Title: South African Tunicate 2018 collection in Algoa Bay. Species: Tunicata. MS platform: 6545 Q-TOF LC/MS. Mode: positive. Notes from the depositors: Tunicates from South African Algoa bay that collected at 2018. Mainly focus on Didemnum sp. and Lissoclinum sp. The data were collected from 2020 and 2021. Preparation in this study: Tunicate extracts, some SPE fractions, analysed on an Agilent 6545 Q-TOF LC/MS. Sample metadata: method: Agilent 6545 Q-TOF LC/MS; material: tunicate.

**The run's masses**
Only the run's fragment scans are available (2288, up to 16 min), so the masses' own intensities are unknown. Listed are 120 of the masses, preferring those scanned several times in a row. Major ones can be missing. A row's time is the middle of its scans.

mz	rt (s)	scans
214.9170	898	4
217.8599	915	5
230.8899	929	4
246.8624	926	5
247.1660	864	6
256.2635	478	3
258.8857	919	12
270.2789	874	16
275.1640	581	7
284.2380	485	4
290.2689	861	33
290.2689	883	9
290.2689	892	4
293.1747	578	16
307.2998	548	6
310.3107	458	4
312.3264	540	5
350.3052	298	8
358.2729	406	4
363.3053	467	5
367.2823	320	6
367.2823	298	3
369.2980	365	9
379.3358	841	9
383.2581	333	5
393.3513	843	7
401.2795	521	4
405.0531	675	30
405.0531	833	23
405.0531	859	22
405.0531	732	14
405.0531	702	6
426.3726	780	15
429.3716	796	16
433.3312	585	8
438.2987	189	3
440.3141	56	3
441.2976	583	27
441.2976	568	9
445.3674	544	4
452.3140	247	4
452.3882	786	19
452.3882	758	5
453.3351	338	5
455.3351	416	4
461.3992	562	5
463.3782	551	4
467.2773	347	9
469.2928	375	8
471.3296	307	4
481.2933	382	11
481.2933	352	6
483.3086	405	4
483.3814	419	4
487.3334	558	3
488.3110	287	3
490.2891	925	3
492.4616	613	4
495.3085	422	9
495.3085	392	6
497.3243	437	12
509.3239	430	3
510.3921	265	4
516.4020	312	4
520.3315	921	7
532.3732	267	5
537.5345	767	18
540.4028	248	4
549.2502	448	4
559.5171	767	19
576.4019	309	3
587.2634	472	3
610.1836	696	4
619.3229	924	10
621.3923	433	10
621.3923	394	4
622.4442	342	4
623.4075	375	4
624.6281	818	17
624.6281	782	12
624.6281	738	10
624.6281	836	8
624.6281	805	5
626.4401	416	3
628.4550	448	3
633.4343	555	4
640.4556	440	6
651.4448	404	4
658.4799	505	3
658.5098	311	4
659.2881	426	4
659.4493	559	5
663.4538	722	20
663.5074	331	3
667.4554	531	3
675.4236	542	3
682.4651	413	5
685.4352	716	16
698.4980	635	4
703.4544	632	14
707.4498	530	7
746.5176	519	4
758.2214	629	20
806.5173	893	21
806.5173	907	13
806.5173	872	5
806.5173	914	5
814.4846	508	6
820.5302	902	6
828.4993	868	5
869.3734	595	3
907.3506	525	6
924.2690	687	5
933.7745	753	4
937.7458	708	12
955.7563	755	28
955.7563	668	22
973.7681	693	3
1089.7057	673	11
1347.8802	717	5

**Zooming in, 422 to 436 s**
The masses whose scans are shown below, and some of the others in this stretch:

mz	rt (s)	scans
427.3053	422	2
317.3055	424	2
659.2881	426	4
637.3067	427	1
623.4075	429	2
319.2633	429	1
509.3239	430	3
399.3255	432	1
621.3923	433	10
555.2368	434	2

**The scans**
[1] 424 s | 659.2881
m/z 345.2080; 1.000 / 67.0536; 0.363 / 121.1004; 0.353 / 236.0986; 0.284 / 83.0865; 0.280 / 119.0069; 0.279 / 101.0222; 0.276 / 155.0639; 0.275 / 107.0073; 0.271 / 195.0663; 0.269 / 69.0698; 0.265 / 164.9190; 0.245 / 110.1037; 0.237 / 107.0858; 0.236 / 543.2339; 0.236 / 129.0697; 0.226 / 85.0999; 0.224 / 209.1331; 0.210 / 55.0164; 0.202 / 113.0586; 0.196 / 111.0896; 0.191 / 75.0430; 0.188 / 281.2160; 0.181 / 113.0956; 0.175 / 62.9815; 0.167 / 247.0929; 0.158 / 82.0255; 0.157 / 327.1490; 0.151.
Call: Low-mass fragments fit 129.0697 C10H9+, 121.1004 C9H13+, 107.0858 C8H11+, 69.0698 C5H9+, 67.0536 C5H7+. Formula: undetermined. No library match.

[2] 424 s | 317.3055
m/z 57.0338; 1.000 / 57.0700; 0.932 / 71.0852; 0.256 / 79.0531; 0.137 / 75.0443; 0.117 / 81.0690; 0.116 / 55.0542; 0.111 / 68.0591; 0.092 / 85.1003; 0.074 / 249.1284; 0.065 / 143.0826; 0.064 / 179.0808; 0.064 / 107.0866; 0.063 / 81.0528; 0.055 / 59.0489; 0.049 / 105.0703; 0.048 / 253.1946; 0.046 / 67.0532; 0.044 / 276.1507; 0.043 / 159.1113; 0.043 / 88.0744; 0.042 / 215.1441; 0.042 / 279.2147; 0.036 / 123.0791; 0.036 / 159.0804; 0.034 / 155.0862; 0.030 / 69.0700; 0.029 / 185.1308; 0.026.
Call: A weak lead: MG O-16:0, C19H40O3, [M+H]+.
Peaks: 55.0542 C4H7+ | 57.0338 C3H5O+ | 57.0700 C4H9+ | 59.0489 C3H7O+ | 67.0532 C5H7+ | 71.0852 C5H11+ | 75.0443 C3H7O2+ | 81.0690 C6H9+ | 85.1003 C6H13+

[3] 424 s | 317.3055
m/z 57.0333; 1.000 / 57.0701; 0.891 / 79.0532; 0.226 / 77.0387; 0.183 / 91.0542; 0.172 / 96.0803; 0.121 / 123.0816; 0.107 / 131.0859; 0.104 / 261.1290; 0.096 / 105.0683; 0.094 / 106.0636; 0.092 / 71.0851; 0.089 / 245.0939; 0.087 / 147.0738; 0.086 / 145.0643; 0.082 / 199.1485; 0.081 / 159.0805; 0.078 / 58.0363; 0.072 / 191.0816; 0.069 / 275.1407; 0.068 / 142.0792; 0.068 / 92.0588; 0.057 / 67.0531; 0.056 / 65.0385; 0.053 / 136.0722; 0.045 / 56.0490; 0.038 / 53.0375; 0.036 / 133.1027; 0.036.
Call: A weak lead: MG O-16:0, C19H40O3, [M+H]+.
Peaks: 57.0333 C3H5O+ | 57.0701 C4H9+ | 65.0385 C5H5+ | 71.0851 C5H11+ | 79.0532 C6H7+

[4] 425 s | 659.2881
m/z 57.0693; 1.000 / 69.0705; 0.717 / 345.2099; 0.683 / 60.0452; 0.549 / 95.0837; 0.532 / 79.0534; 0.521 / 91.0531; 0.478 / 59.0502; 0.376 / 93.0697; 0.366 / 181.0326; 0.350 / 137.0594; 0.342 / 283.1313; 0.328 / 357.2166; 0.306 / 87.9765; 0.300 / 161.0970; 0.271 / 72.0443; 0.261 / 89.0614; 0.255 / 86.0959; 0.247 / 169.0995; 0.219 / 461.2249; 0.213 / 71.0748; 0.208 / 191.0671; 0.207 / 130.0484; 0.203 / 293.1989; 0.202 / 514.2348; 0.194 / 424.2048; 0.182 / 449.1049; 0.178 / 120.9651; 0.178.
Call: Low-mass fragments fit 93.0697 C7H9+, 86.0959 C5H12N+, 79.0534 C6H7+, 72.0443 C3H6NO+, 69.0705 C5H9+, 60.0452 C2H6NO+, 57.0693 C4H9+. Formula: undetermined. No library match.

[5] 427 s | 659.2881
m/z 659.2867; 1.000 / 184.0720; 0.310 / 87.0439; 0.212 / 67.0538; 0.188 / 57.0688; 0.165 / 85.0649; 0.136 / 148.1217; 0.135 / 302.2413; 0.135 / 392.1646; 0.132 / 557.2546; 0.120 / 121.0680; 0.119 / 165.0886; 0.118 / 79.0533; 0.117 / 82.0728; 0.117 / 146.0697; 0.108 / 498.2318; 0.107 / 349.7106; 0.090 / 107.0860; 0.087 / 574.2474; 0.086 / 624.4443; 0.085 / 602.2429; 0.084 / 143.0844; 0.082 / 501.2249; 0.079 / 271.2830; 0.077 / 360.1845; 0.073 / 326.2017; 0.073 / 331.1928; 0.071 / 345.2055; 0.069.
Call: Low-mass fragments fit 107.0860 C8H11+, 87.0439 C4H7O2+, 85.0649 C5H9O+, 79.0533 C6H7+, 67.0538 C5H7+. Formula: undetermined. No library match.

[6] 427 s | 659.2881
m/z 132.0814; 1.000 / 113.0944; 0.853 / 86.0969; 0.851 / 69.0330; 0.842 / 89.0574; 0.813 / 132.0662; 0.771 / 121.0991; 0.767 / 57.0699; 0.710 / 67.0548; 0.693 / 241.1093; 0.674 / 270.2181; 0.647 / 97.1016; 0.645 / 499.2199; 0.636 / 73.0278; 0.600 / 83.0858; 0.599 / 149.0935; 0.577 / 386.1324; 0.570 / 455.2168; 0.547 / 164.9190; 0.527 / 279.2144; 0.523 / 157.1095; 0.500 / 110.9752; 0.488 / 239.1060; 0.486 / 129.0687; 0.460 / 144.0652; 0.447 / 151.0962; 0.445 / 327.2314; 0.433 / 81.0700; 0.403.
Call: Low-mass fragments fit 144.0652 C6H10NO3+, 132.0814 C9H10N+, 132.0662 C5H10NO3+, 97.1016 C7H13+, 86.0969 C5H12N+, 83.0858 C6H11+, 81.0700 C6H9+, 73.0278 C3H5O2+, 67.0548 C5H7+, 57.0699 C4H9+. Commonly read as 86.0969 (leucine or isoleucine immonium), though other structures fit. Formula: undetermined. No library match.

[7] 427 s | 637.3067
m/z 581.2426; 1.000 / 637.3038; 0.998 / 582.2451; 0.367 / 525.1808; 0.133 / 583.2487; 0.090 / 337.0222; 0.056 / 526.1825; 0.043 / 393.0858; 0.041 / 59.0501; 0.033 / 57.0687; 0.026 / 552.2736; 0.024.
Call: [M+H]+ of C33H50O8P2; best candidate, uncertain: CC(C)(C)c1ccc(OP2(=O)OCC3(CO2)COP(=O)(Oc2ccc(C(C)(C)C)cc2C(C)(C)C)OC3)c(C(C)(C)C)c1. This scan alone may not settle the call.
Peaks: 337.0222 C11H15O8P2+ | 393.0858 C15H23O8P2+ | 525.1808 C25H35O8P2+ | 581.2426 C29H43O8P2+ (C4H8 lost) | 637.3038 precursor
Possible structures for C33H50O8P2 [M+H]+ (probability): CC(C)(C)c1ccc(OP2(=O)OCC3(CO2)COP(=O)(Oc2ccc(C(C)(C)C)cc2C(C)(C)C)OC3)c(C(C)(C)C)c1 (0.59) | none of these (0.41)

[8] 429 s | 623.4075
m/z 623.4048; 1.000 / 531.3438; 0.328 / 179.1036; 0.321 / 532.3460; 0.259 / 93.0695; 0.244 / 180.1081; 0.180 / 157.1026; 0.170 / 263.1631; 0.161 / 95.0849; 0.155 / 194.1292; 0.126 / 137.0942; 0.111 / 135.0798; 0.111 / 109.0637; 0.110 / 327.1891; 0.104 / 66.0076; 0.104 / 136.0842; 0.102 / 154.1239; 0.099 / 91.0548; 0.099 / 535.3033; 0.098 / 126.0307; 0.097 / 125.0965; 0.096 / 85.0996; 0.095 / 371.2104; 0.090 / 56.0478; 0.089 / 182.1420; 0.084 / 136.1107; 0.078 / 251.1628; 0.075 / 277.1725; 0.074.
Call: Best ion formula, uncertain: C40H56NaO4+. Likely class: Prenol lipids.
Peaks: 91.0548 C7H7+ | 93.0695 C7H9+ | 95.0849 C7H11+ | 125.0965 C8H13O+ | 126.0307 C6H6O3+• | 135.0798 C9H11O+ | 137.0942 C7H14NaO+ | 179.1036 C9H16NaO2+ | 194.1292 C12H18O2+• | 263.1631 C16H23O3+ | 623.4048 precursor
Possible structures for C40H56O4 [M+Na]+ (probability): 9'-cis-neoxanthin, CC(C=C=C1C(C)(C)CC(O)CC1(C)O)=CC=CC(C)=CC=CC=C(C)C=CC=C(C)C=CC12OC1(C)CC(O)CC2(C)C (0.23) | capsorubin, CC(C=CC=C(C)C=CC(=O)C1(C)CC(O)CC1(C)C)=CC=CC=C(C)C=CC=C(C)C=CC(=O)C1(C)CC(O)CC1(C)C (0.08) | 5,6-epoxi-capsanthin, CC(C=CC=C(C)C=CC(=O)C1(C)CC(O)CC1(C)C)=CC=CC=C(C)C=CC=C(C)C=CC12OC1(C)CC(O)CC2(C)C (0.03) | none of these (0.66)

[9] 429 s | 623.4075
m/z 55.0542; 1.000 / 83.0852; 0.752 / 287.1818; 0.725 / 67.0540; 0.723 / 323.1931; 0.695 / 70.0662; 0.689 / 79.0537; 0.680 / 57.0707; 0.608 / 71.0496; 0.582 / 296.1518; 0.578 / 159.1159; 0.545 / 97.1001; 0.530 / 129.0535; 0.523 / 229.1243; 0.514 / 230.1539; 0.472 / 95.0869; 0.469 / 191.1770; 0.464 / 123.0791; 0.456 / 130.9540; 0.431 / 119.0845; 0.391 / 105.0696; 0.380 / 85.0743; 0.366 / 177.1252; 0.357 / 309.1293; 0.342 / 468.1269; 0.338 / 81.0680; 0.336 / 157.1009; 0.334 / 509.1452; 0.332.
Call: Low-mass fragments fit 159.1159 C12H15+, 157.1009 C12H13+, 119.0845 C9H11+, 105.0696 C8H9+, 83.0852 C6H11+, 79.0537 C6H7+, 71.0496 C4H7O+, 67.0540 C5H7+, 57.0707 C4H9+, 55.0542 C4H7+. Formula: undetermined. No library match.

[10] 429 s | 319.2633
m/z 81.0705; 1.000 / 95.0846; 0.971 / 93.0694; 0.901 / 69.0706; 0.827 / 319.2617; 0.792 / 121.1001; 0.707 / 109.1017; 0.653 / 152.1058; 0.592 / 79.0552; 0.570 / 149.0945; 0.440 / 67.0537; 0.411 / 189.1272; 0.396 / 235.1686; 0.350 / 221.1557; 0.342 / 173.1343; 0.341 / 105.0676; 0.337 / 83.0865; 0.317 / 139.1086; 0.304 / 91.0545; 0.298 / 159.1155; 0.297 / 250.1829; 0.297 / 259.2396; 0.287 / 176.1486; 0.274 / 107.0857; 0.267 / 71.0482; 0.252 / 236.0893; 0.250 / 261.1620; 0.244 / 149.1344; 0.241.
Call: The ion is C21H35O2+.

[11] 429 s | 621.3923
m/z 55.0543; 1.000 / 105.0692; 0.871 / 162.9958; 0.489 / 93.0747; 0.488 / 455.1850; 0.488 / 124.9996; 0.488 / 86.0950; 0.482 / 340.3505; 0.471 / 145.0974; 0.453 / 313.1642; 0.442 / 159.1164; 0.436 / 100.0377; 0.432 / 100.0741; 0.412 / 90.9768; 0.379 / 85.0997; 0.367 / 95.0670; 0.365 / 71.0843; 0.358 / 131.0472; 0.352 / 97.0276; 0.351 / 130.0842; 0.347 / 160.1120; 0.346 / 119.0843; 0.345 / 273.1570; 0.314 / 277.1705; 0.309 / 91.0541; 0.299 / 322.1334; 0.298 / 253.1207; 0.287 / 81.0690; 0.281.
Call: Low-mass fragments fit 160.1120 C11H14N+, 159.1164 C12H15+, 105.0692 C8H9+, 91.0541 C7H7+, 81.0690 C6H9+, 55.0543 C4H7+. Commonly read as 91.0541 (benzyl or tropylium), though other structures fit. Formula: undetermined. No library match.

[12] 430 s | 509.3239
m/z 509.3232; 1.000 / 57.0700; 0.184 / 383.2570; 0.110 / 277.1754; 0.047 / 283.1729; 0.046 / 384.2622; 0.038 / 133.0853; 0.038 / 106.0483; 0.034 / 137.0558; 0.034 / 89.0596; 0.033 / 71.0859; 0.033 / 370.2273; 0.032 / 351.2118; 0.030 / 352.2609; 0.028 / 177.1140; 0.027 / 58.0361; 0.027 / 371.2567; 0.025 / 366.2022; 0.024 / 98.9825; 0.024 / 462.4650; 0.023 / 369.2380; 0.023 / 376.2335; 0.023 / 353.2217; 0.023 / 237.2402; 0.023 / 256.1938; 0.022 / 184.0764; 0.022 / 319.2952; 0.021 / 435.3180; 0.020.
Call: Low-mass fragments fit 89.0596 C4H9O2+, 71.0859 C5H11+, 57.0700 C4H9+. Commonly read as 89.0596 (polyethylene glycol unit), though other structures fit. Formula: undetermined. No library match.

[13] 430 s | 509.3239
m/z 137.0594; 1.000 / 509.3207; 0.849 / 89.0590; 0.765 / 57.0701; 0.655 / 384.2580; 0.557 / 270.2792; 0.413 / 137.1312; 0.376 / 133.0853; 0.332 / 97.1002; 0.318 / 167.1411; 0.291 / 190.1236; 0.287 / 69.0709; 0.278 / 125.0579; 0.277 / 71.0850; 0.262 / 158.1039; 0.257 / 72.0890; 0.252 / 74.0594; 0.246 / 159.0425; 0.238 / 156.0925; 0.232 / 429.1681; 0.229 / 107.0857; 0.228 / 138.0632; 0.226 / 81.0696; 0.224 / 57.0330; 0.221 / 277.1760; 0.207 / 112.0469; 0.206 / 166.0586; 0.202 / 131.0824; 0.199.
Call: Best ion formula, uncertain: C30H46NaO5+.
Peaks: 57.0330 C3H5O+ | 57.0701 C4H9+ | 71.0850 C5H11+ | 81.0696 C6H9+ | 97.1002 C7H13+ | 107.0857 C8H11+ | 125.0579 C5H10NaO2+ | 137.0594 C8H9O2+ | 156.0925 C12H12+• | 159.0425 C8H8NaO2+ | 167.1411 C9H20NaO+ | 277.1760 C15H26NaO3+ | 509.3207 precursor

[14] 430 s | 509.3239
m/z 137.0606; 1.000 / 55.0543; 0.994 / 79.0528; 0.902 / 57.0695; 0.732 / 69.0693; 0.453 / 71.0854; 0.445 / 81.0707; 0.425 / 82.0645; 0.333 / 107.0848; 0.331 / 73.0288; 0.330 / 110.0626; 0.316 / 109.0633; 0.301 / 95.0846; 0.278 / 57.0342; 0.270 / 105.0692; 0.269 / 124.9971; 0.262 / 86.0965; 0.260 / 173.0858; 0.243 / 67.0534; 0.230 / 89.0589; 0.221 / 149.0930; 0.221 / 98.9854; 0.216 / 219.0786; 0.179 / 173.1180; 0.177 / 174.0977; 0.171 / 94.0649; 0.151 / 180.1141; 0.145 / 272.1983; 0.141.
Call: Low-mass fragments fit 173.1180 C9H17O3+, 107.0848 C8H11+, 105.0692 C8H9+, 95.0846 C7H11+, 94.0649 C6H8N+, 89.0589 C4H9O2+, 86.0965 C5H12N+, 82.0645 C5H8N+, 81.0707 C6H9+, 73.0288 C3H5O2+, 71.0854 C5H11+, 69.0693 C5H9+, 67.0534 C5H7+, 57.0695 C4H9+, 57.0342 C3H5O+, 55.0543 C4H7+. Commonly read as 89.0589 (polyethylene glycol unit), 86.0965 (leucine or isoleucine immonium), though other structures fit. Formula: undetermined. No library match.

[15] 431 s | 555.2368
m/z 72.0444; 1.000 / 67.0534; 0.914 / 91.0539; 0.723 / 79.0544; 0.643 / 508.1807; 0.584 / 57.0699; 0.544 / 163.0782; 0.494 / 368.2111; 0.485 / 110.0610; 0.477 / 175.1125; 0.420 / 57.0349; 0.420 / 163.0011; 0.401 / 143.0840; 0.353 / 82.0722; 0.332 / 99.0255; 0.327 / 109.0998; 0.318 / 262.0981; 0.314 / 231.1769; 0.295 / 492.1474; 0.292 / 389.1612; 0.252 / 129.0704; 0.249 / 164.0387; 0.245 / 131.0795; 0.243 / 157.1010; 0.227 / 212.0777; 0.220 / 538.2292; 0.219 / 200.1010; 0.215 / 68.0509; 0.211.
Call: Best ion formula, uncertain: C33H32N4NaO3+. This ion alone may not settle the call.
Peaks: 57.0699 C4H9+ | 67.0534 C5H7+ | 72.0444 C3H6NO+ | 79.0544 C6H7+ | 91.0539 C7H7+ | 110.0610 C6H8NO+ | 129.0704 C10H9+ | 157.1010 C12H13+ | 175.1125 C12H15O+ | 200.1010 C6H15N3NaO3+ | 262.0981 C16H12N3O+

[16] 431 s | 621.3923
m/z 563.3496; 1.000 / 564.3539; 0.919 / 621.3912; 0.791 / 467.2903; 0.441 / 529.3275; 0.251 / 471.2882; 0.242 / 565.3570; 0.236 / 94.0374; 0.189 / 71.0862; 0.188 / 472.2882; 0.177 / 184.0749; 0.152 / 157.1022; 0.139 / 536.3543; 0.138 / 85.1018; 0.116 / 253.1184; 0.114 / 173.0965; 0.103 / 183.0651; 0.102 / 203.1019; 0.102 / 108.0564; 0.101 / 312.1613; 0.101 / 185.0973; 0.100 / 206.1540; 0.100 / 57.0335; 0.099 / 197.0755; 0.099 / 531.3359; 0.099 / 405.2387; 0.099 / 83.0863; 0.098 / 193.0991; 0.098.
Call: Low-mass fragments fit 85.1018 C6H13+, 83.0863 C6H11+, 71.0862 C5H11+, 57.0335 C3H5O+. Formula: undetermined. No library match.

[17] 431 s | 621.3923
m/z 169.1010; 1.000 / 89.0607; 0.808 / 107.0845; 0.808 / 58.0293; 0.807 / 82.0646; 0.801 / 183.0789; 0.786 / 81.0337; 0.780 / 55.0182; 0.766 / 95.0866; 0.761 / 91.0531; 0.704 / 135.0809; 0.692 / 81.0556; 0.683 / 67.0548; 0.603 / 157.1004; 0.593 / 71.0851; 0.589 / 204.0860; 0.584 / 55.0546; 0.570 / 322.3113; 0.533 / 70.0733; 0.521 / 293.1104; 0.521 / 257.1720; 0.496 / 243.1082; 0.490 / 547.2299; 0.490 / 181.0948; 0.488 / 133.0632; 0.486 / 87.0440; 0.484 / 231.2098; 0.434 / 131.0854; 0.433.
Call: Low-mass fragments fit 169.1010 C13H13+, 157.1004 C12H13+, 135.0809 C9H11O+, 131.0854 C10H11+, 87.0440 C4H7O2+, 82.0646 C5H8N+, 81.0337 C5H5O+, 71.0851 C5H11+, 67.0548 C5H7+, 58.0293 C2H4NO+, 55.0546 C4H7+, 55.0182 C3H3O+. Formula: undetermined. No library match.

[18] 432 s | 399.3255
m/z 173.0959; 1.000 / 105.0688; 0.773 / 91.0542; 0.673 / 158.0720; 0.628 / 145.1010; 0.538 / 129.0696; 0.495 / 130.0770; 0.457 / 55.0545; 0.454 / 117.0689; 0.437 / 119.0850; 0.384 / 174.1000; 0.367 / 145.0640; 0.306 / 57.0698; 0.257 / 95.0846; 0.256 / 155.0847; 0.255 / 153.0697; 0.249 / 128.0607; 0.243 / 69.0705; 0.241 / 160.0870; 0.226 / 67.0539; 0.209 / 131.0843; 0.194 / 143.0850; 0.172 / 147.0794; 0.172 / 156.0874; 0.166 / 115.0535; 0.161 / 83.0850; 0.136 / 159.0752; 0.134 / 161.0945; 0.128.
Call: Tentatively CC(C)CCCC(C)C1CCC2C3=C(CCC21C)C1(C)CCC(O)CC1=CC3=O or a related isomer (C27H42O2, [M+H]+). Likely class: Steroids and steroid derivatives.
Peaks: 55.0545 C4H7+ | 57.0698 C4H9+ | 67.0539 C5H7+ | 69.0705 C5H9+ | 83.0850 C6H11+ | 91.0542 C7H7+ | 95.0846 C7H11+ | 115.0535 C9H7+ | 117.0689 C9H9+ | 119.0850 C9H11+ | 129.0696 C10H9+ | 130.0770 C10H10+• | 143.0850 C11H11+ | 145.0640 C10H9O+ | 145.1010 C11H13+ | 147.0794 C10H11O+ | 153.0697 C12H9+ | 155.0847 C12H11+ | 158.0720 C11H10O+• | 173.0959 C12H13O+
Possible structures for C27H42O2 [M+H]+ (probability): CC(C)CCCC(C)C1CCC2C3=C(CCC21C)C1(C)CCC(O)CC1=CC3=O (0.35) | CC1=C(C=CC2=CCCC3(C)C2CCC3C(C)CCCC(C)C)CC(O)CC1=O (0.06) | CC(C)CCCC(C)C1CCC2C3C=CC4=CC(=O)CC(O)C4(C)C3CCC12C (0.06) | none of these (0.53)

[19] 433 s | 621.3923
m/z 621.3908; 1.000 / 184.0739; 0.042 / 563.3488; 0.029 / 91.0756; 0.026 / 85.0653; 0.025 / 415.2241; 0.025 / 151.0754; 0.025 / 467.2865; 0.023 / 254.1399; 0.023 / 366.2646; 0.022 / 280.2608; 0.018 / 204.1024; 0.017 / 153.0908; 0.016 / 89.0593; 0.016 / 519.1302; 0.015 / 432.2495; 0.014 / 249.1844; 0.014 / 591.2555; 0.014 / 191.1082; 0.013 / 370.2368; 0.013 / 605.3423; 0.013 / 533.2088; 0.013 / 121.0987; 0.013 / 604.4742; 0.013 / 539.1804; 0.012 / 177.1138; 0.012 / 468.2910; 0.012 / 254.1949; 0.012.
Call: Low-mass fragments fit 91.0756 C4H11O2+, 89.0593 C4H9O2+, 85.0653 C5H9O+. Commonly read as 89.0593 (polyethylene glycol unit), though other structures fit. Formula: undetermined. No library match.

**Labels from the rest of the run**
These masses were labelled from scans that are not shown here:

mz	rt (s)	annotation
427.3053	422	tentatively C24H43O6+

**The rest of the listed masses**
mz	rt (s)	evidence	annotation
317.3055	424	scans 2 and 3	tentatively MG O-16:0, C19H40O3 [M+H]+
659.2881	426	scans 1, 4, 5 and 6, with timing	probably [M+Na]+ of the molecule that gives 637.3067 (C33H50O8P2), usually a lab contaminant
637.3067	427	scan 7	tentatively CC(C)(C)c1ccc(OP2(=O)OCC3(CO2)COP(=O)(Oc2ccc(C(C)(C)C)cc2C(C)(C)C)OC3)c(C(C)(C)C)c1, C33H50O8P2 [M+H]+, usually a lab contaminant
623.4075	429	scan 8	tentatively C40H56NaO4+
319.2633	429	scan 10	probably C21H35O2+
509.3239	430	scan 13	tentatively C30H46NaO5+
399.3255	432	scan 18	tentatively CC(C)CCCC(C)C1CCC2C3=C(CCC21C)C1(C)CCC(O)CC1=CC3=O or an isomer, C27H42O2 [M+H]+
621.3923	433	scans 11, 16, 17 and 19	no label
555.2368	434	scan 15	tentatively C33H32N4NaO3+

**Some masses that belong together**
- At 427 s, 2 masses probably come from one molecule, tentatively CC(C)(C)c1ccc(OP2(=O)OCC3(CO2)COP(=O)(Oc2ccc(C(C)(C)C)cc2C(C)(C)C)OC3)c(C(C)(C)C)c1 (C33H50O8P2), usually a lab contaminant: 637.3067 [M+H]+ and 659.2881 [M+Na]+.